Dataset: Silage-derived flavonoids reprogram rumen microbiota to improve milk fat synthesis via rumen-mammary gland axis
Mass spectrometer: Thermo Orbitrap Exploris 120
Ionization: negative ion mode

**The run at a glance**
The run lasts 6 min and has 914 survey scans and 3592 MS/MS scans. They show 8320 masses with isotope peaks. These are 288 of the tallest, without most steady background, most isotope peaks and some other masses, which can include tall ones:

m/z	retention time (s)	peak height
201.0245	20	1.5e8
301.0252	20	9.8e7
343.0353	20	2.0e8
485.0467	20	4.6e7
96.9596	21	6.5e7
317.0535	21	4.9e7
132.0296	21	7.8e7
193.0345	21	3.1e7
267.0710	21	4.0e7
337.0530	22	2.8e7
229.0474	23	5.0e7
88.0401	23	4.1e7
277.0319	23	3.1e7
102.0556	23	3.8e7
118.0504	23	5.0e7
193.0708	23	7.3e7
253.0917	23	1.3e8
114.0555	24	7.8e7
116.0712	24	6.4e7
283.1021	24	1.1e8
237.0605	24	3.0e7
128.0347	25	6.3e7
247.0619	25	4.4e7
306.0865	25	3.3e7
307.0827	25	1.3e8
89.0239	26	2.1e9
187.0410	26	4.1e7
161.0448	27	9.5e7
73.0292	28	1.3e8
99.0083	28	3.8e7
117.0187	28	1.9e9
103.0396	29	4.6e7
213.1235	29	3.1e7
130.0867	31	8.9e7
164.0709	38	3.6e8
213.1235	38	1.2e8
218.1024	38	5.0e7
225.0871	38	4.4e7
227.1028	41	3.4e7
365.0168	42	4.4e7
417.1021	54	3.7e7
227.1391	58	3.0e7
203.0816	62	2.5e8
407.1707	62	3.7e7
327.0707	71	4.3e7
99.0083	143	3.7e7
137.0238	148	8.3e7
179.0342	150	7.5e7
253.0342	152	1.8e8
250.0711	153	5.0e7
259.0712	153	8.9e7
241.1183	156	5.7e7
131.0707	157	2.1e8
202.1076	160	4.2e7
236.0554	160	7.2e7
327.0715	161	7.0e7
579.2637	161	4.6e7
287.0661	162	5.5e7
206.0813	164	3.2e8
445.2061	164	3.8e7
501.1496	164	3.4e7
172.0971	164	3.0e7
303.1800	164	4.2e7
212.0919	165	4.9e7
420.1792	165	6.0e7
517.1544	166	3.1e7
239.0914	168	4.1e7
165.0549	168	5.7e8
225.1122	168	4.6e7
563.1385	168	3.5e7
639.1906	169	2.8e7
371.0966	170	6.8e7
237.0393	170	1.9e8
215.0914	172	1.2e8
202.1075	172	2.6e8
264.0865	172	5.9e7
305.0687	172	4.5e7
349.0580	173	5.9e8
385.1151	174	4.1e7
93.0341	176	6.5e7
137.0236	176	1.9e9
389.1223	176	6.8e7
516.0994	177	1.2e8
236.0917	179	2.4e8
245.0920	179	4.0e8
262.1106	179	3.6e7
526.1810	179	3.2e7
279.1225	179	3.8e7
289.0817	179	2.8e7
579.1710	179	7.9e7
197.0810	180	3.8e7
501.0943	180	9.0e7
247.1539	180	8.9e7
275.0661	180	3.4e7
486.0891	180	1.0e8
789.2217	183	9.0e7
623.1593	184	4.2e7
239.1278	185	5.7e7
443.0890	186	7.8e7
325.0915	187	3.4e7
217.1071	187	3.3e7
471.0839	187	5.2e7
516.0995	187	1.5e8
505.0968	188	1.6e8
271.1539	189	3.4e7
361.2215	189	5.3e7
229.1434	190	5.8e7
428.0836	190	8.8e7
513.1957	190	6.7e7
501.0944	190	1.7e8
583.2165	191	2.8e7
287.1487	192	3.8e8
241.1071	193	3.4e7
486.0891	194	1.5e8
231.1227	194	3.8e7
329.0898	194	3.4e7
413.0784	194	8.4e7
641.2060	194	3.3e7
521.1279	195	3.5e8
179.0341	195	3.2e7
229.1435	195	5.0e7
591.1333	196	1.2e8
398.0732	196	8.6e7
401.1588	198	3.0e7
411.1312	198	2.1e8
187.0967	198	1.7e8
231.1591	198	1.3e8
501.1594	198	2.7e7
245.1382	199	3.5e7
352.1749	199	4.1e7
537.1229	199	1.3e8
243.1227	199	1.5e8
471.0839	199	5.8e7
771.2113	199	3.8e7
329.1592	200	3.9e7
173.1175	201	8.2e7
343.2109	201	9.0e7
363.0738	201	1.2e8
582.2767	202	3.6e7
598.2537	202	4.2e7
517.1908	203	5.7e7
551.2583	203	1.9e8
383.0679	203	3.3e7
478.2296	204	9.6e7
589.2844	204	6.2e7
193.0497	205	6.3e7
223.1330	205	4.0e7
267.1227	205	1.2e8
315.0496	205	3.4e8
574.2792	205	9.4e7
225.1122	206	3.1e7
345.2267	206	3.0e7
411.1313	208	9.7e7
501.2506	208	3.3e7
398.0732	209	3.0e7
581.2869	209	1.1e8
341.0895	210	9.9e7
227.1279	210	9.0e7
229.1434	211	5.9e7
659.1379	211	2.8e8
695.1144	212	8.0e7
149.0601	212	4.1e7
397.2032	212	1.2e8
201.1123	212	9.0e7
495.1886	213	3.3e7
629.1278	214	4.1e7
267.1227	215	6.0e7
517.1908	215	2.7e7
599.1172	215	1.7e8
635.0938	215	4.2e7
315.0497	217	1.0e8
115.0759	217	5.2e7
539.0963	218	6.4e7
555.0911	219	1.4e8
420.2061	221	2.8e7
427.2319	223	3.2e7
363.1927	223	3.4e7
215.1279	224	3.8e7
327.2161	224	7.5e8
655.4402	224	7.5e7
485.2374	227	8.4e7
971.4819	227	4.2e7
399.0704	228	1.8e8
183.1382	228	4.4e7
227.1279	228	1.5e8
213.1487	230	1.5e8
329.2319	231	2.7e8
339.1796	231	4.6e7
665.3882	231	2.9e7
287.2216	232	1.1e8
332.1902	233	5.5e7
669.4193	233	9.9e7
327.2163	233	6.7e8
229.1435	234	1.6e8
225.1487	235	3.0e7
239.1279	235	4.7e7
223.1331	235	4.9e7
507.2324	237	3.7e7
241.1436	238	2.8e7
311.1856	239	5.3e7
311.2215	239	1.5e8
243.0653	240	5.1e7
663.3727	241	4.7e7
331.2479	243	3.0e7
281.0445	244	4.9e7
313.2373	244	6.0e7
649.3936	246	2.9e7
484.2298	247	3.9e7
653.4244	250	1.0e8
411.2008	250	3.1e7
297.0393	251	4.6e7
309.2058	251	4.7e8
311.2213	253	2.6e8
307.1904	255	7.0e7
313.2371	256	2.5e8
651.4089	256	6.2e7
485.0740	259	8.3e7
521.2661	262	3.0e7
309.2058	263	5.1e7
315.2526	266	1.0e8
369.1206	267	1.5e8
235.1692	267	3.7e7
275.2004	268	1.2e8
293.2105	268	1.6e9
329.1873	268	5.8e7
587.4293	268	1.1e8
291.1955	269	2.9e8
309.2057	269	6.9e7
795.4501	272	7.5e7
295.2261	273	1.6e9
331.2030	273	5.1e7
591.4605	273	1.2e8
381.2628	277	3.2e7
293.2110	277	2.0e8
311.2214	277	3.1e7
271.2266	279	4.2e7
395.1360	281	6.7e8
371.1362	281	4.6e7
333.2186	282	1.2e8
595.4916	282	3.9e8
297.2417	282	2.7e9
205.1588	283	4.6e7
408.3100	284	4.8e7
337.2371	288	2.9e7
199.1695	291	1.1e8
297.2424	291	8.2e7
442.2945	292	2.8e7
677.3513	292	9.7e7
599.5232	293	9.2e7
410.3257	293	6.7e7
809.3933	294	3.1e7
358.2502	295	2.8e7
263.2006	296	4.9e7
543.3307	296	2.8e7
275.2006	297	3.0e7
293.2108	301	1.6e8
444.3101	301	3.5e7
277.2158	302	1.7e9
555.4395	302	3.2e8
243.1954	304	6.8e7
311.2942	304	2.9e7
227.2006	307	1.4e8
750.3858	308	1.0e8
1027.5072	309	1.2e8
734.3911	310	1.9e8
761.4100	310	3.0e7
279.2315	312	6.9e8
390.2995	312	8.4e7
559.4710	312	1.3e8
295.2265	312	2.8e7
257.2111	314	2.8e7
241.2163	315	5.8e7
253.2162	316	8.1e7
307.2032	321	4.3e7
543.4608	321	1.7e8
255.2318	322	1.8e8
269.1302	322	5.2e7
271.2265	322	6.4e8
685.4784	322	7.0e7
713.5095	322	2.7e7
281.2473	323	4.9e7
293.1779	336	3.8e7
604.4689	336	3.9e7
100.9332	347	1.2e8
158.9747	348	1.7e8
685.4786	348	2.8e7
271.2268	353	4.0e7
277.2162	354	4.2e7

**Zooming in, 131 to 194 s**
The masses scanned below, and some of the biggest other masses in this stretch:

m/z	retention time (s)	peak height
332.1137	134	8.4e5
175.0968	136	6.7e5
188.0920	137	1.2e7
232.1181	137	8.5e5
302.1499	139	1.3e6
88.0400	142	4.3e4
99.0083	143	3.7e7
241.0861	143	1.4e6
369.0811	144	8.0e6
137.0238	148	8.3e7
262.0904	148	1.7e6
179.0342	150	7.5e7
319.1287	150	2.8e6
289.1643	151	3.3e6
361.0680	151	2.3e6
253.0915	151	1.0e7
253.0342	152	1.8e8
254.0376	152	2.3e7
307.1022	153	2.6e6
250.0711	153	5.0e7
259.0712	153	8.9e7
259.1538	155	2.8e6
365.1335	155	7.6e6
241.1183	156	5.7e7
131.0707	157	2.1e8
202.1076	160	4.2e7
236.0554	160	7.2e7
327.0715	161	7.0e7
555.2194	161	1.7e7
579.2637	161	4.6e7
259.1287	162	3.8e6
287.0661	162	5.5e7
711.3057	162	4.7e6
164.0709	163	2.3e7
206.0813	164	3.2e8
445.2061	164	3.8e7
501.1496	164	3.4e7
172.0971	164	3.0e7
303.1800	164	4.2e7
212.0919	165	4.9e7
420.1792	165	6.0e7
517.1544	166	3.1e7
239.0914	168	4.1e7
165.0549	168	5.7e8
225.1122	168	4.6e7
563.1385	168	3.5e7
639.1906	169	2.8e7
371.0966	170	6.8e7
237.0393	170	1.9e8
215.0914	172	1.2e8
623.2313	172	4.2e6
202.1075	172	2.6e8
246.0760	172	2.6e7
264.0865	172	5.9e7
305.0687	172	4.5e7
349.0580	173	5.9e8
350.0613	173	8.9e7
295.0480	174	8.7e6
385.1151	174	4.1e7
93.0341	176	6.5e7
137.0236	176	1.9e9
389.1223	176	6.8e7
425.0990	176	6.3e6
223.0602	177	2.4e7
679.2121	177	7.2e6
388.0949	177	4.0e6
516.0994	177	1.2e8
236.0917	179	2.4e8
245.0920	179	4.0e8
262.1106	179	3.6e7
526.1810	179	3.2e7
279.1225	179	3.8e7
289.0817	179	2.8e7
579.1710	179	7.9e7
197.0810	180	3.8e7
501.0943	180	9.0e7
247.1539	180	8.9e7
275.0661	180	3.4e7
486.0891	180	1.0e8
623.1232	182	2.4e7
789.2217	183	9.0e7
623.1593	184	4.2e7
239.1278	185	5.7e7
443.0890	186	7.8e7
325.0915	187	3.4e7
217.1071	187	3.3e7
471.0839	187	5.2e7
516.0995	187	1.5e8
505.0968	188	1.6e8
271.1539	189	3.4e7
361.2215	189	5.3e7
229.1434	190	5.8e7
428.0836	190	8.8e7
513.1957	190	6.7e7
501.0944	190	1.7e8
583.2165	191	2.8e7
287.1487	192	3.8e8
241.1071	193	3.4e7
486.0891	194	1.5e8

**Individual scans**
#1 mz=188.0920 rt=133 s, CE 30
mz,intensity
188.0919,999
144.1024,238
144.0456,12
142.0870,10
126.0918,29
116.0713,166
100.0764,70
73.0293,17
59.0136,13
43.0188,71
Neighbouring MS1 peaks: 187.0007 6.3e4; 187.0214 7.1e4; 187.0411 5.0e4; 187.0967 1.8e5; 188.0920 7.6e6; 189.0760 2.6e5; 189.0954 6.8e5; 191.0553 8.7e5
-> [M-H]-, C8H15NO4, CC(O)C(O)=NC(C(=O)O)C(C)C, N-Lactoyl-valine (N-Lac-Val) [level 2]. Belongs to Carboxylic acids and derivatives.
Peak formulas, by exact mass:
- 100.0764 = C5H10NO- loss of C3H4O3
- 116.0713 = C5H10NO2- loss of C3H4O2
- 126.0918 = C7H12NO- loss of CH2O3
- 142.0870 = C7H12NO2- loss of CH2O2
- 144.1024 = C7H14NO2- loss of CO2
- 188.0919 = C8H14NO4- precursor

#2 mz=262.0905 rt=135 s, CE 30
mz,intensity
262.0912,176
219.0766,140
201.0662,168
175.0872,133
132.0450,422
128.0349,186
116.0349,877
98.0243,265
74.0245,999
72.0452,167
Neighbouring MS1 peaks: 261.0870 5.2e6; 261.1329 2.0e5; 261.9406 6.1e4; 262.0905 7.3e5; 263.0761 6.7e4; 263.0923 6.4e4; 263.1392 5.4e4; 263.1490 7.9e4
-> Fragments with one fitting formula: 98.0243 C4H4NO2-, 74.0245 C2H4NO2-, 72.0452 C3H6NO-. Commonly read as 74.0245 (glycinate), though other structures fit. No formula scored well. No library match.

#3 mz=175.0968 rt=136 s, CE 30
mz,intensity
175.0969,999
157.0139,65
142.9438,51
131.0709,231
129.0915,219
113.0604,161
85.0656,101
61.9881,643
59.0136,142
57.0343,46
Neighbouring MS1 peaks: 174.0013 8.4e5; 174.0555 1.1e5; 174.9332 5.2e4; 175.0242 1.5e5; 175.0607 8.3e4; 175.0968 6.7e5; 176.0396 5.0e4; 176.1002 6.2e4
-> Composition C8H15O4-; not identified further. Estimated probability 0.99.
Peak formulas, by exact mass:
- 57.0343 = C3H5O- loss of C5H10O3
- 59.0136 = C2H3O2- loss of C6H12O2
- 85.0656 = C5H9O- loss of C3H6O3
- 113.0604 = C6H9O2- loss of C2H6O2
- 129.0915 = C7H13O2- loss of CH2O2
- 131.0709 = C6H11O3- loss of C2H4O
- 175.0969 = C8H15O4- precursor

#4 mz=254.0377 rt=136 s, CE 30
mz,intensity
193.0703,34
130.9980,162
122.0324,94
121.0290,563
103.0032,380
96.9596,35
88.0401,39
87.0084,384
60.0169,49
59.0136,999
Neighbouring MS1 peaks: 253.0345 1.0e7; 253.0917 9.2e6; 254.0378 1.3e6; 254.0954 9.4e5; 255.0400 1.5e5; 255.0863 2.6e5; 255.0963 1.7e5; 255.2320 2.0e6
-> [M-H]- of C11H10O7; best candidate, uncertain: Benzoyl meso-tartaric acid, O=C(OC(C(=O)O)C(O)C(=O)O)c1ccccc1. Estimated probability 0.61. Likely class: Benzene and substituted derivatives. What was isolated is the M+1 isotope of that ion.

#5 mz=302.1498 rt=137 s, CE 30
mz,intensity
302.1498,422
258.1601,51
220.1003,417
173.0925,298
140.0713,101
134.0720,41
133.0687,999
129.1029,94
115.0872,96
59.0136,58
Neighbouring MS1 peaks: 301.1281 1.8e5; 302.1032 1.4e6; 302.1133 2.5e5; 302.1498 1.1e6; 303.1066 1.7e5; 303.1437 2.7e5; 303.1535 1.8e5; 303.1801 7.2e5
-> Composition C16H20N3O3-; not identified further. The spectrum may be mixed.

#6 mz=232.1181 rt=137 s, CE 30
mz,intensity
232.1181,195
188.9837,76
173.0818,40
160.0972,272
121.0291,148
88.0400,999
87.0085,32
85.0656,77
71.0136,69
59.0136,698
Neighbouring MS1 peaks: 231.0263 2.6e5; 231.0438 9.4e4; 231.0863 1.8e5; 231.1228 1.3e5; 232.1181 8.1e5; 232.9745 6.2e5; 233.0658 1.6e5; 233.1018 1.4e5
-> Likely formula C10H19NO5 ([M-H]-, ion C10H18NO5-). Estimated probability 0.96.
Structure candidates for C10H19NO5 [M-H]-, most likely first:
- CC(C)(CCO)C(O)C(=O)NCCC(=O)O: 0.24
- CC(O)C(C)(C)C(O)C(=O)NCCC(=O)O: 0.05
- CCC(C)(CO)C(O)C(=O)NCCC(=O)O (in silico): 0.05
- not listed: 0.66
Peak formulas, by exact mass:
- 59.0136 = C2H3O2- loss of C8H15NO3
- 71.0136 = C3H3O2- loss of C7H15NO3
- 85.0656 = C5H9O- loss of C5H9NO4
- 88.0400 = C3H6NO2- loss of C7H12O3
- 121.0291 = C7H5O2-
- 160.0972 = C7H14NO3- loss of C3H4O2
- 173.0818 = C8H13O4- loss of C2H5NO
- 232.1181 = C10H18NO5- precursor

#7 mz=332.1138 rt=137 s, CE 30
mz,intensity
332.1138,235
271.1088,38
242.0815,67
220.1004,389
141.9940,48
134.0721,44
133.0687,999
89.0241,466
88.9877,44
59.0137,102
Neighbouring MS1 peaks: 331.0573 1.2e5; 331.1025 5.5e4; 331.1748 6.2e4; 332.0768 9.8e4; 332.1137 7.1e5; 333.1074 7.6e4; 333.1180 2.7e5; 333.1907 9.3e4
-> Fragments with one fitting formula: 89.0241 C3H5O3-, 59.0137 C2H3O2-. Commonly read as 89.0241 (lactate), though other structures fit. No formula scored well. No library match.

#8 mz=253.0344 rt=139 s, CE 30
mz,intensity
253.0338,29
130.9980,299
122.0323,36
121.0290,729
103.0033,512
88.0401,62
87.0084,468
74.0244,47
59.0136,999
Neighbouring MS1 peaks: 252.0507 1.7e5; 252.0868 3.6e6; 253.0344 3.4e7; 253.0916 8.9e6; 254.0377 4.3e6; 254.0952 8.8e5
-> Composition C11H9O7-; not identified further. Estimated probability 1.00. Likely class: Benzene and substituted derivatives.
Peak formulas, by exact mass:
- 59.0136 = C2H3O2- loss of C9H6O5
- 87.0084 = C3H3O3- loss of C8H6O4
- 103.0033 = C3H3O4- loss of C8H6O3
- 121.0290 = C7H5O2- loss of C4H4O5
- 130.9980 = C4H3O5- loss of C7H6O2
- 253.0338 = C11H9O7- precursor

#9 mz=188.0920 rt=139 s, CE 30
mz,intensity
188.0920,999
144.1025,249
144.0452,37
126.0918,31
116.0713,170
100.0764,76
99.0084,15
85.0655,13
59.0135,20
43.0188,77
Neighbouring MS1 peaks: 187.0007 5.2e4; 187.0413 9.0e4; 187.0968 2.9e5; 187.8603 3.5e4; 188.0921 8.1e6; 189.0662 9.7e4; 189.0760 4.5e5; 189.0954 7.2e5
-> [M-H]- of C8H15NO4. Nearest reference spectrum N-Lactoyl-valine (N-Lac-Val), OC(=NC(C(=O)O)C(C)C)C(C)O; the fit is partial, so an isomer is as likely.
Peak formulas, by exact mass:
- 100.0764 = C5H10NO- loss of C3H4O3
- 116.0713 = C5H10NO2- loss of C3H4O2
- 126.0918 = C7H12NO- loss of CH2O3
- 144.1025 = C7H14NO2- loss of CO2
- 188.0920 = C8H14NO4- precursor

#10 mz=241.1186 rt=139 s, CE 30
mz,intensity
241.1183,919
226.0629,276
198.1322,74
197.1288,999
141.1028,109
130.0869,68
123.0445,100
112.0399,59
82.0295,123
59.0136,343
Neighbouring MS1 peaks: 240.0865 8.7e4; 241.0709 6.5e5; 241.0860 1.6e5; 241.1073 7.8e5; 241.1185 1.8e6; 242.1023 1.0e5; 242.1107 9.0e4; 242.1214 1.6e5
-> Likely formula C11H18N2O4 ([M-H]-, ion C11H17N2O4-). Estimated probability 0.99. Likely class: Carboxylic acids and derivatives.
Structure candidates for C11H18N2O4 [M-H]-, most likely first:
- Pyroglutamylleucine, CC(C)CC(NC(=O)C1CCC(=O)N1)C(=O)O: 0.13
- not listed: 0.87
Peak formulas, by exact mass:
- 59.0136 = C2H3O2- loss of C9H14N2O2
- 82.0295 = C4H4NO- loss of C7H13NO3
- 112.0399 = C5H6NO2- loss of C6H11NO2
- 123.0445 = C7H7O2- loss of C4H10N2O2
- 130.0869 = C6H12NO2- loss of C5H5NO2
- 141.1028 = C7H13N2O- loss of C4H4O3
- 197.1288 = C10H17N2O2- loss of CO2
- 241.1183 = C11H17N2O4- precursor

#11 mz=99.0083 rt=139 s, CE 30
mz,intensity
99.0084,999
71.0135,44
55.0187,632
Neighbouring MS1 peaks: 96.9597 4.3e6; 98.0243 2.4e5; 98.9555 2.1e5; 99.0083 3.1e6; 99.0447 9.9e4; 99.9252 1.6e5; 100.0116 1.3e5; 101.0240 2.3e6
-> Composition C4H3O3-; not identified further. Possibly formed in the source. Estimated probability 1.00.
Peak formulas, by exact mass:
- 55.0187 = C3H3O- loss of CO2
- 71.0135 = C3H3O2- loss of CO
- 99.0084 = C4H3O3- precursor

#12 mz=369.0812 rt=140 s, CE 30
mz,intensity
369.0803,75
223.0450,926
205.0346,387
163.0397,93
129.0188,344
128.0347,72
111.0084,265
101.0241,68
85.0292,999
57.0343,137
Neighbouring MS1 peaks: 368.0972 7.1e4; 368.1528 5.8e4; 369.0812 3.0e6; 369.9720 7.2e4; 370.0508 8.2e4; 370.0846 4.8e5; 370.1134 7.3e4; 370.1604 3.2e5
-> Likely formula C16H18O10 ([M-H]-, ion C16H17O10-). Estimated probability 0.99.
Structure candidates for C16H18O10 [M-H]-, most likely first:
- COC(C(O)C(=O)O)C(O)C(OC(=O)C=Cc1ccc(O)cc1)C(=O)O (in silico): 0.09
- COC(C(OC(=O)C=Cc1ccc(O)cc1)C(=O)O)C(O)C(O)C(=O)O (in silico): 0.04
- not listed: 0.87
Peak formulas, by exact mass:
- 57.0343 = C3H5O-
- 85.0292 = C4H5O2-
- 101.0241 = C4H5O3-
- 111.0084 = C5H3O3-
- 129.0188 = C5H5O4-
- 163.0397 = C9H7O3-
- 205.0346 = C7H9O7- loss of C9H8O3
- 223.0450 = C7H11O8- loss of C9H6O2
- 369.0803 = C16H17O10- precursor

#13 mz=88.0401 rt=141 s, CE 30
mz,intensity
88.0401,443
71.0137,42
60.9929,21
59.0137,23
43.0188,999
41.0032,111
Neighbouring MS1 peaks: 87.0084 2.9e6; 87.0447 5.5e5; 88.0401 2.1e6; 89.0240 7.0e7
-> Composition C3H6NO2-; not identified further. Possibly formed in the source. Estimated probability 1.00.
Peak formulas, by exact mass:
- 41.0032 = C2HO- loss of CH5NO
- 43.0188 = C2H3O- loss of CH3NO
- 71.0137 = C3H3O2- loss of NH3
- 88.0401 = C3H6NO2- precursor

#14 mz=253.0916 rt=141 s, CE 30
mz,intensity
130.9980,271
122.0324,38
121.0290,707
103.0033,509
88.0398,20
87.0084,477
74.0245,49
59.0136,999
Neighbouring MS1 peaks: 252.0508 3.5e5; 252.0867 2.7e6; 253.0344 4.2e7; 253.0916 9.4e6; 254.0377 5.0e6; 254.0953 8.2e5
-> Composition C9H17O8-; not identified further. Estimated probability 0.99.
Structure candidates for C7H14O6 [M+CH3COO]-, most likely first:
- Quebrachitol, COC1C(O)C(O)C(O)C(O)C1O: 0.10
- Methyl beta-galactoside, COC1OC(CO)C(O)C(O)C1O: 0.04
- not listed: 0.86
Peak formulas, by exact mass:
- 59.0136 = C2H3O2- loss of C7H14O6
- 87.0084 = C3H3O3- loss of C6H14O5
- 103.0033 = C3H3O4- loss of C6H14O4
- 121.0290 = C7H5O2-
- 130.9980 = C4H3O5-

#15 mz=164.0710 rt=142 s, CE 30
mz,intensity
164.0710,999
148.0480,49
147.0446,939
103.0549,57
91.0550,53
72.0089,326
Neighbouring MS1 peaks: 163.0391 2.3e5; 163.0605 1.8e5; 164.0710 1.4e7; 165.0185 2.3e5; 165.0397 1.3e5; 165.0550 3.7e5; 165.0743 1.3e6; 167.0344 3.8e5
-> Composition C9H10NO2-; not identified further. Estimated probability 1.00. Likely class: Carboxylic acids and derivatives. Possibly formed in the source.
Peak formulas, by exact mass:
- 72.0089 = C2H2NO2- loss of C7H8
- 91.0550 = C7H7- loss of C2H3NO2
- 103.0549 = C8H7- loss of CH3NO2
- 147.0446 = C9H7O2- loss of NH3
- 164.0710 = C9H10NO2- precursor

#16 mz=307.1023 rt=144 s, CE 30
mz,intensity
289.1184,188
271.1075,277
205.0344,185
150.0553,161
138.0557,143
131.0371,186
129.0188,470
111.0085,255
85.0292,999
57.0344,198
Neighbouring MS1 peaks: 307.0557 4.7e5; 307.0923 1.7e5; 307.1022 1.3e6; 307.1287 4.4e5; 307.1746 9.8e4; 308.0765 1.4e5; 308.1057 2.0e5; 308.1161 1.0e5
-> Likely formula C12H20O9 ([M-H]-, ion C12H19O9-). Estimated probability 0.84. The spectrum may be mixed.
Peak formulas, by exact mass:
- 57.0344 = C3H5O-
- 85.0292 = C4H5O2-
- 111.0085 = C5H3O3- loss of C7H16O6
- 129.0188 = C5H5O4- loss of C7H14O5
- 205.0344 = C7H9O7- loss of C5H10O2

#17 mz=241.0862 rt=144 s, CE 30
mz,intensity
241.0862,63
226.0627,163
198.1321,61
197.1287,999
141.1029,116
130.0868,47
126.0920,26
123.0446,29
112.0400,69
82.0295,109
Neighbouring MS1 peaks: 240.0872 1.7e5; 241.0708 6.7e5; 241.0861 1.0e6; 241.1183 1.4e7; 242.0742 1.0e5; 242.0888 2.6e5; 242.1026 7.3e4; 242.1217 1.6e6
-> Fragments with one fitting formula: 82.0295 C4H4NO-. No formula scored well. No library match. The spectrum may be mixed.

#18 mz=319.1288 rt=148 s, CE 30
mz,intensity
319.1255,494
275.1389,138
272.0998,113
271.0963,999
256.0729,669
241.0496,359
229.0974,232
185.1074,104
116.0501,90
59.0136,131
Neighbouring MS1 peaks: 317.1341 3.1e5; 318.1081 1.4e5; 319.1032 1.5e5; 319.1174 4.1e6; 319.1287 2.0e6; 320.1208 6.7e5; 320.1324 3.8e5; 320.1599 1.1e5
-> Likely formula C16H20N2O5 ([M-H]-, ion C16H19N2O5-). Estimated probability 0.78. The spectrum may be mixed.
Structure candidates for C16H20N2O5 [M-H]-, most likely first:
- O=C(O)C1Cc2c([nH]c3ccccc23)C(CC(O)C(O)CO)N1 (in silico): 0.12
- not listed: 0.88
Peak formulas, by exact mass:
- 59.0136 = C2H3O2-
- 116.0501 = C8H6N-
- 185.1074 = C12H13N2- loss of C4H6O5
- 229.0974 = C13H13N2O2- loss of C3H6O3
- 241.0496 = C14H9O4-
- 256.0729 = C15H12O4-•
- 275.1389 = C15H19N2O3- loss of CO2
- 319.1255 = C16H19N2O5- precursor

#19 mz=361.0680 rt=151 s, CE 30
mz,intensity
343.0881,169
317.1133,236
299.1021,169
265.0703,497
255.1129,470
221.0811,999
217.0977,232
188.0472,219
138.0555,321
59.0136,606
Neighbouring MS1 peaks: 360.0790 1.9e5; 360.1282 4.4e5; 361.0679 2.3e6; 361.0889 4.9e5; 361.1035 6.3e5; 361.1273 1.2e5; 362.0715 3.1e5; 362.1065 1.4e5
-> Likely formula C15H18O8 ([M+Cl]-, ion C15H18ClO8-).

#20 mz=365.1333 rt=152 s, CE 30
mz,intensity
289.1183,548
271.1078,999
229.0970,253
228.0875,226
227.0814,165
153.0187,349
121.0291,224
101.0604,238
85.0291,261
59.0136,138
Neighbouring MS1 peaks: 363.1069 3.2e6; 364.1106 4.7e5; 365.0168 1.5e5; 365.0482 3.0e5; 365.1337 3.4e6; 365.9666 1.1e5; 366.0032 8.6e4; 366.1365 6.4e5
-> Best ion formula, uncertain: C17H21N2O7-. Another ion of the same compound would help confirm this. Estimated probability 0.74.
Peak formulas, by exact mass:
- 59.0136 = C2H3O2-
- 85.0291 = C4H5O2-
- 101.0604 = C5H9O2-
- 121.0291 = C7H5O2-
- 153.0187 = C7H5O4-
- 227.0814 = C13H11N2O2- loss of C4H10O5
- 228.0875 = C10H14NO5- loss of C7H7NO2
- 229.0970 = C13H13N2O2- loss of C4H8O5
- 271.1078 = C15H15N2O3- loss of C2H6O4
- 289.1183 = C15H17N2O4- loss of C2H4O3

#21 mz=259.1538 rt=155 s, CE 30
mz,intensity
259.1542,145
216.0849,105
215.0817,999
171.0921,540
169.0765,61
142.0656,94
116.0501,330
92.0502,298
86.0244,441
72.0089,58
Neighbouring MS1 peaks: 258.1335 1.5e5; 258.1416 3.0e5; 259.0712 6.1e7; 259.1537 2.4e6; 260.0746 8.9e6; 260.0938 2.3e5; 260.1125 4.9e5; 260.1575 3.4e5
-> Fragments with one fitting formula: 171.0921 C11H11N2-, 142.0656 C10H8N-, 92.0502 C6H6N-. No formula scored well. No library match. The spectrum may be mixed.

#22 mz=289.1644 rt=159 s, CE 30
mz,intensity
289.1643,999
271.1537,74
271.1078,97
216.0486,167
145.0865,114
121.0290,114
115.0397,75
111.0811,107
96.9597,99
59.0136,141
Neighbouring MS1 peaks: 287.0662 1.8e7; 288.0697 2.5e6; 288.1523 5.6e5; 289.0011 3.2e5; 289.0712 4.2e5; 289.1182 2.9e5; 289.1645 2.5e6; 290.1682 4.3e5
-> Composition C14H25O6-; not identified further. Estimated probability 1.00.
Peak formulas, by exact mass:
- 59.0136 = C2H3O2-
- 111.0811 = C7H11O- loss of C7H14O5
- 115.0397 = C5H7O3- loss of C9H18O3
- 121.0290 = C7H5O2-
- 145.0865 = C7H13O3- loss of C7H12O3
- 271.1537 = C14H23O5- loss of H2O
- 289.1643 = C14H25O6- precursor

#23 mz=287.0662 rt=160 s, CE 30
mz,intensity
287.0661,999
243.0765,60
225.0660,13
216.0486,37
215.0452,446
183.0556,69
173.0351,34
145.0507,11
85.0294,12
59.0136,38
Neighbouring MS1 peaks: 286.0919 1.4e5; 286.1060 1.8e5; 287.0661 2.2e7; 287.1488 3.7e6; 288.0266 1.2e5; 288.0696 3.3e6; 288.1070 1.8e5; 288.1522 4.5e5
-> Best ion formula, uncertain: C14H11N2O5-. Estimated probability 0.77.
Peak formulas, by exact mass:
- 59.0136 = C2H3O2-
- 173.0351 = C9H5N2O2- loss of C5H6O3
- 183.0556 = C11H7N2O- loss of C3H4O4
- 215.0452 = C11H7N2O3- loss of C3H4O2
- 243.0765 = C13H11N2O3- loss of CO2
- 287.0661 = C14H11N2O5- precursor

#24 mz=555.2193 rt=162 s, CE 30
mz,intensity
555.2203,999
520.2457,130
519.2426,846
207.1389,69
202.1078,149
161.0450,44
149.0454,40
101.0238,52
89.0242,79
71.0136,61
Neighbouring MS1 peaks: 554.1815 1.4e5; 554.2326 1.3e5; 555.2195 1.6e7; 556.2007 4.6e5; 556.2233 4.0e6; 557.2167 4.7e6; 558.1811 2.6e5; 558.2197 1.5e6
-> Likely formula C24H40O12 ([M+Cl]-, ion C24H40ClO12-). Another ion of the same compound would help confirm this. Estimated probability 0.89.
Peak formulas, by exact mass:
- 71.0136 = C3H3O2-
- 89.0242 = C3H5O3-
- 101.0238 = C4H5O3-
- 149.0454 = C5H9O5-
- 161.0450 = C6H9O5-
- 207.1389 = C13H19O2-
- 519.2426 = C24H39O12- loss of HCl
- 555.2203 = C24H40ClO12- precursor

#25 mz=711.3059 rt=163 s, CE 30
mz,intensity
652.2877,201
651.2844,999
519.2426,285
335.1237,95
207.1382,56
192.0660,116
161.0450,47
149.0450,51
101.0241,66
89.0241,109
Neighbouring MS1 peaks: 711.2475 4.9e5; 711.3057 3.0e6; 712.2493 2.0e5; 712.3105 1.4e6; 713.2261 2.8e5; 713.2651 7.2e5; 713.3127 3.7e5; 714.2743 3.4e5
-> Mass differences fit C2H4O2 to 651.2844. Fragments with one fitting formula: 149.0450 C5H9O5-, 101.0241 C4H5O3-, 89.0241 C3H5O3-. Ranked ion formulas (unconfirmed): C32H47N4O14-, score 0.22. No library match.

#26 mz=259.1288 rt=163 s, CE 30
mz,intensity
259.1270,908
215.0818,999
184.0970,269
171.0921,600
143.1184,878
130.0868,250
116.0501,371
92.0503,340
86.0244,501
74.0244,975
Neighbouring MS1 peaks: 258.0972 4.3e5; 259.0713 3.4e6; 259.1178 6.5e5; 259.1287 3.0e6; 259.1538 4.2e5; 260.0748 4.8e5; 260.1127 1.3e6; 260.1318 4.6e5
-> Fragments with one fitting formula: 171.0921 C11H11N2-, 143.1184 C7H15N2O-, 130.0868 C6H12NO2-, 116.0501 C8H6N-, 92.0503 C6H6N-, 86.0244 C3H4NO2-, 74.0244 C2H4NO2-. Commonly read as 74.0244 (glycinate), though other structures fit. No formula scored well. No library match. The spectrum may be mixed.

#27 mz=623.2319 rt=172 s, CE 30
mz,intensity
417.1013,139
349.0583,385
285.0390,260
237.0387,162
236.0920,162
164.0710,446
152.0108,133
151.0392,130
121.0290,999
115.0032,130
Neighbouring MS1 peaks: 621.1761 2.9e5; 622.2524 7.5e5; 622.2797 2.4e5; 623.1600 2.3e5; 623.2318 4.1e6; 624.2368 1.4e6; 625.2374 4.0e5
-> Best ion formula, uncertain: C30H39O14-. Estimated probability 0.64.
Peak formulas, by exact mass:
- 115.0032 = C4H3O4-
- 121.0290 = C7H5O2-
- 151.0392 = C8H7O3-
- 152.0108 = C7H4O4-•
- 237.0387 = C11H9O6-
- 285.0390 = C15H9O6-
- 417.1013 = C17H21O12-

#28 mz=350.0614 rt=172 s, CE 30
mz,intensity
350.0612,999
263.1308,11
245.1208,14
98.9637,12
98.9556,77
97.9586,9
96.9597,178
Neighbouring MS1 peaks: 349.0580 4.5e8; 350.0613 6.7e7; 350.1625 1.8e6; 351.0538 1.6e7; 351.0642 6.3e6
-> Reads as inorganic or metal-containing ion. Estimated probability 0.65.

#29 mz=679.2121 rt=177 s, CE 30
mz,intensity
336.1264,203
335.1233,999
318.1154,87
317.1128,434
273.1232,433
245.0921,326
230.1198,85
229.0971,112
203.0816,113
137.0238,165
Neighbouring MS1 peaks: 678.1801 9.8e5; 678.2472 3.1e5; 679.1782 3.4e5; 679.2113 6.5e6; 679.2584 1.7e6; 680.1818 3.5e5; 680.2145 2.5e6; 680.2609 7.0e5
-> No formula scored well. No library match.

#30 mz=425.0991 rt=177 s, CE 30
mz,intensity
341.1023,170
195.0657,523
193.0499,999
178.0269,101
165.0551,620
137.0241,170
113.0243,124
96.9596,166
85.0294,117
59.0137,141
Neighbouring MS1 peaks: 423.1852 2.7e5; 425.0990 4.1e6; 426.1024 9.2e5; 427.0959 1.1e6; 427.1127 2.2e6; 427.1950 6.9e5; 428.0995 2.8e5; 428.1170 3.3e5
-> [M+Cl]- of C20H22O8; a weak lead is Erythro-guaiacylglycerol-, COc1cc(C(O)C(CO)Oc2ccc(C=CC(=O)O)cc2OC)ccc1O or something close to it. Estimated probability 0.52.
Structure candidates for C20H22O8 [M+Cl]-, most likely first:
- Erythro-guaiacylglycerol-, COc1cc(C(O)C(CO)Oc2ccc(C=CC(=O)O)cc2OC)ccc1O: 0.40
- not listed: 0.60
Peak formulas, by exact mass:
- 59.0137 = C2H3O2-
- 85.0294 = C4H5O2-
- 113.0243 = C5H5O3-
- 137.0241 = C7H5O3-
- 165.0551 = C9H9O3-
- 178.0269 = C9H6O4-•
- 193.0499 = C10H9O4-
- 195.0657 = C10H11O4-
- 341.1023 = C19H17O6-

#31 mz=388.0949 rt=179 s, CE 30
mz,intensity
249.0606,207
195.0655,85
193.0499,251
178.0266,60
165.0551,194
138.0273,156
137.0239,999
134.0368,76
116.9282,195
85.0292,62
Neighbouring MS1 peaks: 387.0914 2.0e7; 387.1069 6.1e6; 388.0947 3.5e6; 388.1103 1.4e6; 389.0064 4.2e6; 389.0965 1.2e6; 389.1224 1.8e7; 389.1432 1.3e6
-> Likely formula C16H20O11 ([M-H]-, ion C16H19O11-). Estimated probability 0.89. Likely class: Organooxygen compounds. What was isolated is the M+1 isotope of that ion.

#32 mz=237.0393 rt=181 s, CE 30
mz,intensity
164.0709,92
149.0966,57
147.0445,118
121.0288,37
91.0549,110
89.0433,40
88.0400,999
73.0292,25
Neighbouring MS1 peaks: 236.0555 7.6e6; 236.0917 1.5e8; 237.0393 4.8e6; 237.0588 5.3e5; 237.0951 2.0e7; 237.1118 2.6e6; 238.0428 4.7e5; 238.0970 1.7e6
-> Best ion formula, uncertain: C11H9O6-. Some main peaks are unassigned, so the spectrum may be mixed. The spectrum may be mixed.

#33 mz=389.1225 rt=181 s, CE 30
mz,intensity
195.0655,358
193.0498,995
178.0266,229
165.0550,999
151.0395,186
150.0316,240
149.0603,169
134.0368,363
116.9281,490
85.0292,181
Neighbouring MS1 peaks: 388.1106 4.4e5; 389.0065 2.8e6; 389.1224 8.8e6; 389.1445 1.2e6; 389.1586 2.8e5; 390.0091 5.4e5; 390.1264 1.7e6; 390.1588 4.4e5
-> Appears at about the same time as scan 30, and the two masses fit one molecule, C20H22O8, as [M+Cl]- there and [M-H]- here. That would make the ion C20H21O8-.
Peak formulas, by exact mass:
- 85.0292 = C4H5O2-
- 134.0368 = C8H6O2-•
- 149.0603 = C9H9O2-
- 150.0316 = C8H6O3-•
- 151.0395 = C8H7O3-
- 165.0550 = C9H9O3-
- 178.0266 = C9H6O4-•
- 193.0498 = C10H9O4- loss of C10H12O4
- 195.0655 = C10H11O4- loss of C10H10O4

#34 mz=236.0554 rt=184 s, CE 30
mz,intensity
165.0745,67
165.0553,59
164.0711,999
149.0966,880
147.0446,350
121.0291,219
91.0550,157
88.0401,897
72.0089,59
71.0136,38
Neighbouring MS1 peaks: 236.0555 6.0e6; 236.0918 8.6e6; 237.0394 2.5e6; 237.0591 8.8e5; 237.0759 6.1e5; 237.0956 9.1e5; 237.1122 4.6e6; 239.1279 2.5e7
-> [M-H]- of C11H11NO5, probably N-(carboxycarbonyl)-phenylalanine, O=C(O)C(=O)NC(Cc1ccccc1)C(=O)O. Estimated probability 0.74. The spectrum may be mixed.
Structure candidates for C11H11NO5 [M-H]-, most likely first:
- N-(carboxycarbonyl)-phenylalanine, O=C(O)C(=O)NC(Cc1ccccc1)C(=O)O: 0.74
- not listed: 0.26
Peak formulas, by exact mass:
- 72.0089 = C2H2NO2- loss of C9H8O3
- 88.0401 = C3H6NO2- loss of C8H4O3
- 91.0550 = C7H7- (piece *Cc1ccccc1)
- 121.0291 = C7H5O2- loss of C4H5NO3
- 147.0446 = C9H7O2- (piece *C(Cc1ccccc1)C(=O)O)
- 164.0711 = C9H10NO2- (piece *NC(Cc1ccccc1)C(=O)O)
- 165.0553 = C9H9O3- loss of C2HNO2

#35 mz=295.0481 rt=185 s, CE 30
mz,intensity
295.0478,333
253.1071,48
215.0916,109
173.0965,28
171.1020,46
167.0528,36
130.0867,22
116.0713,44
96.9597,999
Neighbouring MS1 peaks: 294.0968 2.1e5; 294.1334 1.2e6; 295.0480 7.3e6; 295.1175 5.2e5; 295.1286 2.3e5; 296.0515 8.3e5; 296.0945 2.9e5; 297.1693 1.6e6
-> Likely formula C10H16O8S ([M-H]-, ion C10H15O8S-). Estimated probability 0.99.
Peak formulas, by exact mass:
- 96.9597 = HO4S- loss of C10H14O4
- 171.1020 = C9H15O3- loss of CO5S
- 215.0916 = C10H15O5- loss of SO3
- 295.0478 = C10H15O8S- precursor

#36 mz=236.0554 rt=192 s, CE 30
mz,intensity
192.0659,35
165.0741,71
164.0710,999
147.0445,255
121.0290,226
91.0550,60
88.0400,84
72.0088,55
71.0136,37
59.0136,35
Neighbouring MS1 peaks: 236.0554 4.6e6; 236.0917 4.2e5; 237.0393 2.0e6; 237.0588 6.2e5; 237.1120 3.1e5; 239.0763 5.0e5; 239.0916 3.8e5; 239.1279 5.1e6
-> [M-H]- of C11H11NO5, probably N-(carboxycarbonyl)-phenylalanine, O=C(O)C(=O)NC(Cc1ccccc1)C(=O)O. Estimated probability 0.74. Likely class: Carboxylic acids and derivatives.
Structure candidates for C11H11NO5 [M-H]-, most likely first:
- N-(carboxycarbonyl)-phenylalanine, O=C(O)C(=O)NC(Cc1ccccc1)C(=O)O: 0.74
- not listed: 0.26
Peak formulas, by exact mass:
- 72.0088 = C2H2NO2- loss of C9H8O3
- 88.0400 = C3H6NO2- loss of C8H4O3
- 91.0550 = C7H7- (piece *Cc1ccccc1)
- 121.0290 = C7H5O2- loss of C4H5NO3
- 147.0445 = C9H7O2- (piece *C(Cc1ccccc1)C(=O)O)
- 164.0710 = C9H10NO2- (piece *NC(Cc1ccccc1)C(=O)O)

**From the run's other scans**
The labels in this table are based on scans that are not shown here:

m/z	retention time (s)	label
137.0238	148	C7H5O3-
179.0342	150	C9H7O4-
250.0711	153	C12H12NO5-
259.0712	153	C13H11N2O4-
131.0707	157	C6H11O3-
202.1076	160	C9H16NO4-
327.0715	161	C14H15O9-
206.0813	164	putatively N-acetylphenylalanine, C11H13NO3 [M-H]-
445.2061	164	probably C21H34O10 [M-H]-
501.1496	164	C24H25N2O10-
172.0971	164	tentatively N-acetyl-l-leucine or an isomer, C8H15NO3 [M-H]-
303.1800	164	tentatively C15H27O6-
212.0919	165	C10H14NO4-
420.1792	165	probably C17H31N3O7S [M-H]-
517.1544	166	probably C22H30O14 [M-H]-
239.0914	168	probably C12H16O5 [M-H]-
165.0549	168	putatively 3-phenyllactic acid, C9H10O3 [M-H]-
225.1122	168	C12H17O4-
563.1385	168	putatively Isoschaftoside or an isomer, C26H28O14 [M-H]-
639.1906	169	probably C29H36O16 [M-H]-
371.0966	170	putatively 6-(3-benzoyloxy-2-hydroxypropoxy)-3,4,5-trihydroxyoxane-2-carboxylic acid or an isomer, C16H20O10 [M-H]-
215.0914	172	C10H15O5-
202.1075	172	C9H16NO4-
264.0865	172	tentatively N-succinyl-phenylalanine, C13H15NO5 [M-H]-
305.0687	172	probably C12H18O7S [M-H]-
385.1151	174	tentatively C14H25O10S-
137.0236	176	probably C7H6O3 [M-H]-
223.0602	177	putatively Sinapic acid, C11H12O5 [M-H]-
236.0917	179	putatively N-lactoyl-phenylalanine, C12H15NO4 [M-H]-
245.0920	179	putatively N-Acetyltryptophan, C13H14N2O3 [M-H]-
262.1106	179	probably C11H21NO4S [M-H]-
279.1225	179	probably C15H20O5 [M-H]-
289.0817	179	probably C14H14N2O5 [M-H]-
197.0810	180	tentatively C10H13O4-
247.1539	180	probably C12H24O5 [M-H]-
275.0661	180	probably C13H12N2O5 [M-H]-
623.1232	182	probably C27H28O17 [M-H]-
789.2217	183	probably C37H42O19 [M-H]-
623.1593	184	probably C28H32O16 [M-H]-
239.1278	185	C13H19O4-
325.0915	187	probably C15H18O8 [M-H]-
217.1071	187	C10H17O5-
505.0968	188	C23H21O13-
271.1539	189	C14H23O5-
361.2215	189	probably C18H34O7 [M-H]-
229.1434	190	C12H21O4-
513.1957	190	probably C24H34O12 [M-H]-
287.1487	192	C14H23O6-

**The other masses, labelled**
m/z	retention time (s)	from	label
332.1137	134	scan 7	unlabelled
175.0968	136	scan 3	C8H15O4-
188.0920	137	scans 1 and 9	putatively N-Lactoyl-valine (N-Lac-Val), C8H15NO4 [M-H]-
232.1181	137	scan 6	probably C10H19NO5 [M-H]-
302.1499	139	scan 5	probably C16H20N3O3- (the spectrum may be mixed)
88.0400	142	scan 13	C3H6NO2-
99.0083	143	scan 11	C4H3O3-
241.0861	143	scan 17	unlabelled
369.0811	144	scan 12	probably C16H18O10 [M-H]-
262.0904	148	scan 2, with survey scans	probably an isotope peak of 261.0869
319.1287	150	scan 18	probably C16H20N2O5 [M-H]- (the spectrum may be mixed)
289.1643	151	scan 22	C14H25O6-
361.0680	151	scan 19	probably C15H18O8 [M+Cl]-
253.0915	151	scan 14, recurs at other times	C9H17O8- (perhaps background, or a peak's tail)
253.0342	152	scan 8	C11H9O7-
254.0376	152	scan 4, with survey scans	probably an isotope peak of 253.0342
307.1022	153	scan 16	probably C12H20O9 [M-H]- (the spectrum may be mixed)
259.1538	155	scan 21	unlabelled
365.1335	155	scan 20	tentatively C17H21N2O7-
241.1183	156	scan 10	probably C11H18N2O4 [M-H]-
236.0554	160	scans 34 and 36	likely N-(carboxycarbonyl)-phenylalanine, C11H11NO5 [M-H]- (the spectrum may be mixed)
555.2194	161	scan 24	probably C24H40O12 [M+Cl]-
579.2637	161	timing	probably [M+CH3COO]- of the molecule that gives 555.2194 (C24H40O12)
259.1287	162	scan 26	unlabelled
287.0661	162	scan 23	tentatively C14H11N2O5-
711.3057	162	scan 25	unlabelled
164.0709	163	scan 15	C9H10NO2-
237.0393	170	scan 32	tentatively C11H9O6- (the spectrum may be mixed)
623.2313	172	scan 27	tentatively C30H39O14-
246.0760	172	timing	probably [M-H-H2O]- of the molecule that gives 264.0865 (tentatively N-succinyl-phenylalanine)
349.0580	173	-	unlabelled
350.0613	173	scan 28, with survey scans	probably an isotope peak of 349.0580
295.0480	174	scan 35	probably C10H16O8S [M-H]-
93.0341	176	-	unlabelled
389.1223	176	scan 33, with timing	probably [M-H]- of the molecule that gives 425.0990 (tentatively Erythro-guaiacylglycerol- or an isomer)
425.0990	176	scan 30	tentatively Erythro-guaiacylglycerol- or an isomer, C20H22O8 [M+Cl]-
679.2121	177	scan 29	unlabelled
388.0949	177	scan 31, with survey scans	probably an isotope peak of 387.0916
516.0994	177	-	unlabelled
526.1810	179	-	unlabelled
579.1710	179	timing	probably [2M-H]- of the molecule that gives 289.0817 (C14H14N2O5)
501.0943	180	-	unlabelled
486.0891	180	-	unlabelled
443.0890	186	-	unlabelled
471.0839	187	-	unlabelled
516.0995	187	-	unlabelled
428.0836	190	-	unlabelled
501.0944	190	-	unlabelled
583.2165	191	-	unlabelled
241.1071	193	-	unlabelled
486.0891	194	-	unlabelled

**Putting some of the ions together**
- At 161 s, 2 masses probably come from one molecule, C24H40O12: 555.2194 [M+Cl]- and 579.2637 [M+CH3COO]-.
- At 172 s, 2 masses probably come from one molecule, tentatively N-succinyl-phenylalanine (C13H15NO5): 264.0865 [M-H]- and 246.0760 [M-H-H2O]-.
- At 176 s, 2 masses probably come from one molecule, tentatively Erythro-guaiacylglycerol- or an isomer (C20H22O8): 425.0990 [M+Cl]- and 389.1223 [M-H]-.
- At 179 s, 2 masses probably come from one molecule, C14H14N2O5: 289.0817 [M-H]- and 579.1710 [2M-H]-.